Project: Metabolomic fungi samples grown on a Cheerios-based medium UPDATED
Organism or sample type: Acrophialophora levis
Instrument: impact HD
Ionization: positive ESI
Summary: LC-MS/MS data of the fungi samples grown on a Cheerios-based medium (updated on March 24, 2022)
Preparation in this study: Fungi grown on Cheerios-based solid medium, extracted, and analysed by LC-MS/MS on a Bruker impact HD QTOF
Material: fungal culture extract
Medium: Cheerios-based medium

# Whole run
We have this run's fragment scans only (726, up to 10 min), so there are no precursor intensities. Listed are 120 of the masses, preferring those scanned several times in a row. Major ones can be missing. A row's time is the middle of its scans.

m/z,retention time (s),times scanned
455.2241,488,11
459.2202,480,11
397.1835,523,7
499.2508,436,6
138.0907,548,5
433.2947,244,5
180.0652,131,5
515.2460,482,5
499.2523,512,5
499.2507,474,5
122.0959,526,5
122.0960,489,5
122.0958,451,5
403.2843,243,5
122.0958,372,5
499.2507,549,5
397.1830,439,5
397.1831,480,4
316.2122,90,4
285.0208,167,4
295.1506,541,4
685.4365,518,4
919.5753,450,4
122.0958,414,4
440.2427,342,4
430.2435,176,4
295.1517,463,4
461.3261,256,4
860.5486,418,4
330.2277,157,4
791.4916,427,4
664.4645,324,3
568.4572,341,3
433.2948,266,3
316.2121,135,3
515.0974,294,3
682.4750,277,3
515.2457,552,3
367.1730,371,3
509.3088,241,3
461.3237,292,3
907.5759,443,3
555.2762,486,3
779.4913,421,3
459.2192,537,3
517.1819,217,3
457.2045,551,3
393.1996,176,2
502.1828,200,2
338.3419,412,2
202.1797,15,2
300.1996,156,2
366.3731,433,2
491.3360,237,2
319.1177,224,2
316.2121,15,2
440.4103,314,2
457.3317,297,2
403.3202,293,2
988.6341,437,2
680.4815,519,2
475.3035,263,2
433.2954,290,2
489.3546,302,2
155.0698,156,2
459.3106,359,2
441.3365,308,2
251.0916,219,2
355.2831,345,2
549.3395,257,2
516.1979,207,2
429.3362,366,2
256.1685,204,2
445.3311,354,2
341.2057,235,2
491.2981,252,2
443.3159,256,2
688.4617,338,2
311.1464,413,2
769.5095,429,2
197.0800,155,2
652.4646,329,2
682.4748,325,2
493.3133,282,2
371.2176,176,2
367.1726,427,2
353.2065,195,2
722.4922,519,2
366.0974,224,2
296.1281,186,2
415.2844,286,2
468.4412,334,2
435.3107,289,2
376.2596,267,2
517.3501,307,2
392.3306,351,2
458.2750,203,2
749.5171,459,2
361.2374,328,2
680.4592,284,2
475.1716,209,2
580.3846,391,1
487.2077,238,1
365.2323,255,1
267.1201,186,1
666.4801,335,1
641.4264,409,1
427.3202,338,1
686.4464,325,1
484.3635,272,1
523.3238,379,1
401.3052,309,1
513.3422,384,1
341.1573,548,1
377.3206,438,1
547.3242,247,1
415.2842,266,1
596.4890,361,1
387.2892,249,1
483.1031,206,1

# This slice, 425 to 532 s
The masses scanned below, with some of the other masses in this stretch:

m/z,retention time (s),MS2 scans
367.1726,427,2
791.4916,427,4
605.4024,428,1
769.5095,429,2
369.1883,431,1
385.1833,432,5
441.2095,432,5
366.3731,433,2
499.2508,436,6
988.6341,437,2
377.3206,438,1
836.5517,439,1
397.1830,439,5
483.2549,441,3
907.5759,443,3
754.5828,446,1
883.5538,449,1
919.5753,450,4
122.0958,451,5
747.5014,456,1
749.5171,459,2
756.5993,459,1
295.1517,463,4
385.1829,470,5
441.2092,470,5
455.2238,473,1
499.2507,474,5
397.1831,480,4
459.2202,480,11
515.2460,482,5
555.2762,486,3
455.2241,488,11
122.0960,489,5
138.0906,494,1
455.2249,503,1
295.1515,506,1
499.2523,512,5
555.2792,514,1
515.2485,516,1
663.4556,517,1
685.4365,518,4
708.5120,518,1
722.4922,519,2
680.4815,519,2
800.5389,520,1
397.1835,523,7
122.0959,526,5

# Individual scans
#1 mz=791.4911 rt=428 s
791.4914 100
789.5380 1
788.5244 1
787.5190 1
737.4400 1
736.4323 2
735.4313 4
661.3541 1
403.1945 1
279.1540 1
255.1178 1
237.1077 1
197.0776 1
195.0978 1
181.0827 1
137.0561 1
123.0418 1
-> Tentative composition C42H72NaO12+. This scan alone may not settle the call.

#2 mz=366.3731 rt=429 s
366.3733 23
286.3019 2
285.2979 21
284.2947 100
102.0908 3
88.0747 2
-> [M+H]+ of C24H47NO; probably N-cyclohexyloctadecanamide, CCCCCCCCCCCCCCCCCC(=O)NC1CCCCC1 or a near isomer. Class: Fatty Acyls.
Peak assignments:
284.2947: C18H38NO+ (loss of C6H10)
366.3733: C24H48NO+ (precursor)

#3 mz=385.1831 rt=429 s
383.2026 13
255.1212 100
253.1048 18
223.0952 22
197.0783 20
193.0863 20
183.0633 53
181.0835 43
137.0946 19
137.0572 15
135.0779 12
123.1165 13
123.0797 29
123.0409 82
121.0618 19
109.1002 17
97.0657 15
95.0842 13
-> Fragments with one fitting formula: 123.1165 C9H15+, 109.1002 C8H13+. No confident formula. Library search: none.

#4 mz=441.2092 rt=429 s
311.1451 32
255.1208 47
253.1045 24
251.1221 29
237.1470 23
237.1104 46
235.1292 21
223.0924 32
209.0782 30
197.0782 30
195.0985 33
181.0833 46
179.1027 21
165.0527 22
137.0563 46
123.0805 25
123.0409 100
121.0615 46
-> Ion C20H34NaO9+, likely [M+Na]+ of C20H34O9; structure open. This scan alone may not settle the call.
Peak assignments:
121.0615: C6H10NaO+
137.0563: C6H10NaO2+
179.1027: C9H16NaO2+
181.0833: C8H14NaO3+
195.0985: C9H16NaO3+
197.0782: C8H14NaO4+
209.0782: C9H14NaO4+
223.0924: C10H16NaO4+
235.1292: C12H20NaO3+
237.1104: C13H17O4+
237.1470: C14H21O3+
253.1045: C11H18NaO5+ (loss of C9H16O4)
255.1208: C13H19O5+ (loss of C7H15NaO4)
311.1451: C14H24NaO6+ (loss of C6H10O3)

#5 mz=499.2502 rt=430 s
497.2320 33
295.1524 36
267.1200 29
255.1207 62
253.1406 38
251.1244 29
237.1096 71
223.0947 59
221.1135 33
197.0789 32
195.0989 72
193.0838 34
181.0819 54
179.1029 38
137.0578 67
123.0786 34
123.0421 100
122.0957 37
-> Tentative composition C23H40NaO10+.
Peak assignments:
137.0578: C6H10NaO2+
179.1029: C9H16NaO2+
181.0819: C8H14NaO3+
193.0838: C9H14NaO3+
195.0989: C9H16NaO3+
221.1135: C11H18NaO3+
237.1096: C11H18NaO4+
251.1244: C12H20NaO4+
253.1406: C12H22NaO4+
255.1207: C13H19O5+
267.1200: C12H20NaO5+
295.1524: C16H23O5+

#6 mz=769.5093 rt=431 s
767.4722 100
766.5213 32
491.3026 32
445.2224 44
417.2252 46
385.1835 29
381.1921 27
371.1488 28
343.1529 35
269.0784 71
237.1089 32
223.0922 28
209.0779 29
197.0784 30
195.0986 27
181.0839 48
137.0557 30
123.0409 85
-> Tentative composition C42H73O12+. This ion alone may not settle the call.

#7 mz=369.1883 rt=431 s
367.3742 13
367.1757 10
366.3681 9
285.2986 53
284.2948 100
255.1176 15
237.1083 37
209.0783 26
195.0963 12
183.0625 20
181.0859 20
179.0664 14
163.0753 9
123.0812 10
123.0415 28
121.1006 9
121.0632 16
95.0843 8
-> Fragments with one fitting formula: 121.1006 C9H13+. No confident formula. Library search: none.

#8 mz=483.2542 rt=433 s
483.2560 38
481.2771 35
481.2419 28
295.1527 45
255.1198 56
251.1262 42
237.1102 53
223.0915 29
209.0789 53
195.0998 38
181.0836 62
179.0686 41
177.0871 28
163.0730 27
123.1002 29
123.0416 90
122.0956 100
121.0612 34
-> Tentative composition C23H40NaO9+. This scan alone may not settle the call.
Peak assignments:
121.0612: C6H10NaO+
163.0730: C8H12NaO2+
177.0871: C9H14NaO2+
181.0836: C8H14NaO3+
251.1262: C14H19O4+
255.1198: C11H20NaO5+
295.1527: C16H23O5+
483.2560: C23H40NaO9+ (precursor)

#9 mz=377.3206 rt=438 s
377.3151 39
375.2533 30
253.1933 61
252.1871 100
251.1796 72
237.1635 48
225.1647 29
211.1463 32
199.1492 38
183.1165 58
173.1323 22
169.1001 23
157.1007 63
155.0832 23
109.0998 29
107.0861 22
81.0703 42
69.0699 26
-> Tentative composition C28H41+.
Candidates, with the chance of each:
CC(C)C(C)C=CC(C)C1CC=C2C3=C(CCC21C)C1(C)CCC(O)CC1=CC3 as [M+H-H2O]+, p=0.08
CC(C)C(C)C=CC(C)C1CCC2C3=CC=C4C=CCCC4(C)C3=CCC21C as [M+H]+, p=0.07
other, p=0.85
Peak assignments:
69.0699: C5H9+
81.0703: C6H9+
107.0861: C8H11+
109.0998: C8H13+
157.1007: C12H13+
169.1001: C13H13+
173.1323: C13H17+
183.1165: C14H15+ (loss of C14H26)
237.1635: C18H21+ (loss of C10H20)
251.1796: C19H23+ (loss of C9H18)
252.1871: C19H24+•
253.1933: C19H25+ (loss of C9H16)
377.3151: C28H41+ (precursor)

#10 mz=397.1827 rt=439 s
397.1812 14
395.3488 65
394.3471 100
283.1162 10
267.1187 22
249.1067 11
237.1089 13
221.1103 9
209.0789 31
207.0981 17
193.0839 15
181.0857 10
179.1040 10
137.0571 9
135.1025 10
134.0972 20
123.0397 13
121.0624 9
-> Tentative composition C18H30NaO8+. This scan alone may not settle the call. Some main peaks are unassigned, so the spectrum may be mixed.

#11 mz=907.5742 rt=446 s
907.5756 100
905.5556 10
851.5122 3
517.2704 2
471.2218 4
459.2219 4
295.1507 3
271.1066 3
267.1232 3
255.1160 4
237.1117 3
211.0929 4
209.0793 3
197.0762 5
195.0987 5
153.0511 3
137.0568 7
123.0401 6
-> Tentative composition C48H84NaO14+.
Candidates for C48H84O14 [M+Na]+, with the chance of each:
Alborixin, CCC1OC(C2(C)CC(C)C(O)(C3(C)CCC(C(O)C4(O)OC(CC5(O)OC(C(C)C(O)CC6OC(C(C)C(=O)O)C(C)CC6C)CCC5C)C(C)CC4C)O3)O2)CCC1(C)O, p=0.38
CCC1OC(C2(C)CC(C)C(O)(C3(C)CCC(C(OC)C4(O)OC(CC5(O)OC(C(C)C(O)CC6CCC(C)C(C(C)C(=O)O)O6)CCC5C)C(C)CC4C)O3)O2)CCC1(C)O, p=0.20
other, p=0.42
Peak assignments:
137.0568: C6H10NaO2+
153.0511: C6H10NaO3+
195.0987: C9H16NaO3+
209.0793: C11H13O4+
211.0929: C9H16NaO4+
237.1117: C13H17O4+
255.1160: C20H15+
295.1507: C14H24NaO5+
459.2219: C22H35O10+
471.2218: C23H35O10+
851.5122: C44H76NaO14+ (loss of C4H8)
907.5756: C48H84NaO14+ (precursor)

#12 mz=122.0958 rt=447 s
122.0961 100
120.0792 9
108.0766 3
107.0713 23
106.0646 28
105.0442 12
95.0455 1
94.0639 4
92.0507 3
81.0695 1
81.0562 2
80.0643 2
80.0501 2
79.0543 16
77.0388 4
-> Ion C8H12N+, likely [M+H]+ of C8H11N; structure open. This scan alone may not settle the call.
Candidates for C8H11N [M+H]+, with the chance of each:
2,4,6-Trimethylpyridine, Cc1cc(C)nc(C)c1, p=0.24
2,3,6-trimethylpyridine, Cc1ccc(C)c(C)n1, p=0.03
other, p=0.73
Peak assignments:
77.0388: C6H5+ (loss of C2H7N)
79.0543: C6H7+ (loss of C2H5N)
80.0501: C5H6N+ (loss of C3H6)
81.0695: C6H9+ (loss of C2H3N)
94.0639: C6H8N+ (loss of C2H4)
106.0646: C7H8N+ (loss of CH4)
122.0961: C8H12N+ (precursor)

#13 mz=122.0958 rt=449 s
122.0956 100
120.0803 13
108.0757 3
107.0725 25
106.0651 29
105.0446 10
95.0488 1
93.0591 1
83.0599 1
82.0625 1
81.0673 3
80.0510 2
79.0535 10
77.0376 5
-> Ion formula C8H12N+; adduct and structure open.
Peak assignments:
77.0376: C6H5+ (loss of C2H7N)
79.0535: C6H7+ (loss of C2H5N)
106.0651: C7H8N+ (loss of CH4)
107.0725: C7H9N+•
122.0956: C8H12N+ (precursor)

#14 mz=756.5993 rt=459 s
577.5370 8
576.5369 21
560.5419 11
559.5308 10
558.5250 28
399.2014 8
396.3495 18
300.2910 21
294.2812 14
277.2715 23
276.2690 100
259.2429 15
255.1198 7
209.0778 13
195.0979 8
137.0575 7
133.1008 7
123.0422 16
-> Fragments with one fitting formula: 133.1008 C10H13+. No confident formula. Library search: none.

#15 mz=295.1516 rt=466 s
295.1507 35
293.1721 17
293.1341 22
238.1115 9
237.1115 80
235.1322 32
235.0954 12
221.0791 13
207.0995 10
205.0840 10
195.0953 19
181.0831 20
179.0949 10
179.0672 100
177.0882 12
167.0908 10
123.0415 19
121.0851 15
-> Ion C14H24NaO5+, likely [M+Na]+ of C14H24O5; structure open. This scan alone may not settle the call.
Peak assignments:
121.0851: C5H13O3+ (loss of C9H11NaO2)
167.0908: C6H15O5+ (loss of C8H9Na)
177.0882: C9H14NaO2+ (loss of C5H10O3)
179.0672: C8H12NaO3+ (loss of C6H12O2)
181.0831: C8H14NaO3+ (loss of C6H10O2)
235.1322: C14H19O3+
295.1507: C14H24NaO5+ (precursor)

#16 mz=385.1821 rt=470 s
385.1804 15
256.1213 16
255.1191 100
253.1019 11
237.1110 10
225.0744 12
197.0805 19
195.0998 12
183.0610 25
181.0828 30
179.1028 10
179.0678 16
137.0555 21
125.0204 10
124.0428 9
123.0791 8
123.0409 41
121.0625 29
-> Tentative composition C17H30NaO8+.
Peak assignments:
121.0625: C6H10NaO+
125.0204: C4H6NaO3+
179.0678: C8H12NaO3+
179.1028: C9H16NaO2+
181.0828: C8H14NaO3+
197.0805: C10H13O4+
255.1191: C11H20NaO5+ (loss of C6H10O3)
385.1804: C17H30NaO8+ (precursor)

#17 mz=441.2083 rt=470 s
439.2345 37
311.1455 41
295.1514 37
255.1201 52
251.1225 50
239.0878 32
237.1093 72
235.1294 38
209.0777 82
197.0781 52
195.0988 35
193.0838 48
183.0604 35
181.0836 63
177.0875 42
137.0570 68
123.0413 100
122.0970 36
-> Ion C20H34NaO9+, likely [M+Na]+ of C20H34O9; structure open. This scan alone may not settle the call.
Peak assignments:
137.0570: C6H10NaO2+
177.0875: C9H14NaO2+
181.0836: C8H14NaO3+
195.0988: C9H16NaO3+
197.0781: C8H14NaO4+
209.0777: C9H14NaO4+
235.1294: C12H20NaO3+
237.1093: C11H18NaO4+
239.0878: C10H16NaO5+
255.1201: C11H20NaO5+ (loss of C9H14O4)
295.1514: C14H24NaO5+ (loss of C6H10O4)
311.1455: C14H24NaO6+ (loss of C6H10O3)

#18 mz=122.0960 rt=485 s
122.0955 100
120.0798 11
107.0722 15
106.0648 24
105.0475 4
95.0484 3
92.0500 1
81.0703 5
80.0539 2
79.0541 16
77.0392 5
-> Ion formula C8H12N+; adduct and structure open.
Peak assignments:
77.0392: C6H5+ (loss of C2H7N)
79.0541: C6H7+ (loss of C2H5N)
81.0703: C6H9+ (loss of C2H3N)
92.0500: C6H6N+ (loss of C2H6)
106.0648: C7H8N+ (loss of CH4)
107.0722: C7H9N+•
122.0955: C8H12N+ (precursor)

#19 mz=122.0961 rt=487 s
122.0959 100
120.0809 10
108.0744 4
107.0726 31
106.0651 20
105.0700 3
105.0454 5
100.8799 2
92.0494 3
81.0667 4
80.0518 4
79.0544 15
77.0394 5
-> Ion formula C8H12N+; adduct and structure open.
Peak assignments:
79.0544: C6H7+ (loss of C2H5N)
92.0494: C6H6N+ (loss of C2H6)
105.0700: C8H9+ (loss of NH3)
106.0651: C7H8N+ (loss of CH4)
107.0726: C7H9N+•
122.0959: C8H12N+ (precursor)

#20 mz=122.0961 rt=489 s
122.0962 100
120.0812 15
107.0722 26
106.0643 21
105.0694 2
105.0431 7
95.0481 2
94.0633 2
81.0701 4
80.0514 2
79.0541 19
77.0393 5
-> Ion formula C8H12N+; adduct and structure open.
Peak assignments:
79.0541: C6H7+ (loss of C2H5N)
81.0701: C6H9+ (loss of C2H3N)
105.0694: C8H9+ (loss of NH3)
106.0643: C7H8N+ (loss of CH4)
107.0722: C7H9N+•
122.0962: C8H12N+ (precursor)

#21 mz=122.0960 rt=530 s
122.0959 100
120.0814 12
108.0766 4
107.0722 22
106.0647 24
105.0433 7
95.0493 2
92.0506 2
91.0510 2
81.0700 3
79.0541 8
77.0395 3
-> Ion C8H12N+, likely [M+H]+ of C8H11N; structure open. Class: Pyridines and derivatives.
Candidates for C8H11N [M+H]+, with the chance of each:
2,4,6-Trimethylpyridine, Cc1cc(C)nc(C)c1, p=0.38
2,3,6-trimethylpyridine, Cc1ccc(C)c(C)n1, p=0.04
other, p=0.58
Peak assignments:
79.0541: C6H7+ (loss of C2H5N)
81.0700: C6H9+ (loss of C2H3N)
106.0647: C7H8N+ (loss of CH4)
107.0722: C7H9N+•
122.0959: C8H12N+ (precursor)

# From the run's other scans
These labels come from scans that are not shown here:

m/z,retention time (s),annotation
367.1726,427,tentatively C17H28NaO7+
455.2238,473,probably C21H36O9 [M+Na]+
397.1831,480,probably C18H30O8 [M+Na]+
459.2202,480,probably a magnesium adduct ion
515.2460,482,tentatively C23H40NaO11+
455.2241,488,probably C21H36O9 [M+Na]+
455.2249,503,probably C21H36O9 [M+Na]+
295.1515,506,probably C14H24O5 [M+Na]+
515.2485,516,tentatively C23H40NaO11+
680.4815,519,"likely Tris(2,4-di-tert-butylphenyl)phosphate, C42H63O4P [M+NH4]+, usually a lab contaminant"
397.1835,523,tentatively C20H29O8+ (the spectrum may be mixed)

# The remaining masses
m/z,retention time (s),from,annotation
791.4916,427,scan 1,tentatively C42H72NaO12+
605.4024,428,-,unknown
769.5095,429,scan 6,tentatively C42H73O12+
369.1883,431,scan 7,unknown
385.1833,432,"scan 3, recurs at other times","unknown (perhaps background, or a peak's tail)"
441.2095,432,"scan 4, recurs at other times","probably C20H34O9 [M+Na]+ (perhaps background, or a peak's tail)"
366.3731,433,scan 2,"likely N-cyclohexyloctadecanamide or an isomer, C24H47NO [M+H]+, usually a lab contaminant"
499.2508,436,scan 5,tentatively C23H40NaO10+
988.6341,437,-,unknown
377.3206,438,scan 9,tentatively C28H41+
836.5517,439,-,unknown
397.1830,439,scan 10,tentatively C18H30NaO8+ (the spectrum may be mixed)
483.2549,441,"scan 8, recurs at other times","tentatively C23H40NaO9+ (perhaps background, or a peak's tail)"
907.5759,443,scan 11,tentatively C48H84NaO14+
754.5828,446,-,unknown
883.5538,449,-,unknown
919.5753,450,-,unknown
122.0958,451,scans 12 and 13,probably C8H11N [M+H]+
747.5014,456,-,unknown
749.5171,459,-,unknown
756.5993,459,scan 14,unknown
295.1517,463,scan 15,probably C14H24O5 [M+Na]+
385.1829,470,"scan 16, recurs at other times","tentatively C17H30NaO8+ (perhaps background, or a peak's tail)"
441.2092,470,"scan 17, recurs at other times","probably C20H34O9 [M+Na]+ (perhaps background, or a peak's tail)"
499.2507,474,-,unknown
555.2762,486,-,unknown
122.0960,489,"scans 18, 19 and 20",C8H12N+
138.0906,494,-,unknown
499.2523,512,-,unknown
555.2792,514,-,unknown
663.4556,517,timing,"probably [M+H]+ of the molecule that gives 680.4815 (likely Tris(2,4-di-tert-butylphenyl)phosphate), usually a lab contaminant"
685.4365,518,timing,"probably [M+Na]+ of the molecule that gives 680.4815 (likely Tris(2,4-di-tert-butylphenyl)phosphate), usually a lab contaminant"
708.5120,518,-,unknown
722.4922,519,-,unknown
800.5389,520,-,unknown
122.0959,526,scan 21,probably C8H11N [M+H]+

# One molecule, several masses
- At 519 s, 3 masses probably come from one molecule, likely Tris(2,4-di-tert-butylphenyl)phosphate (C42H63O4P), usually a lab contaminant: 680.4815 [M+NH4]+, 663.4556 [M+H]+ and 685.4365 [M+Na]+.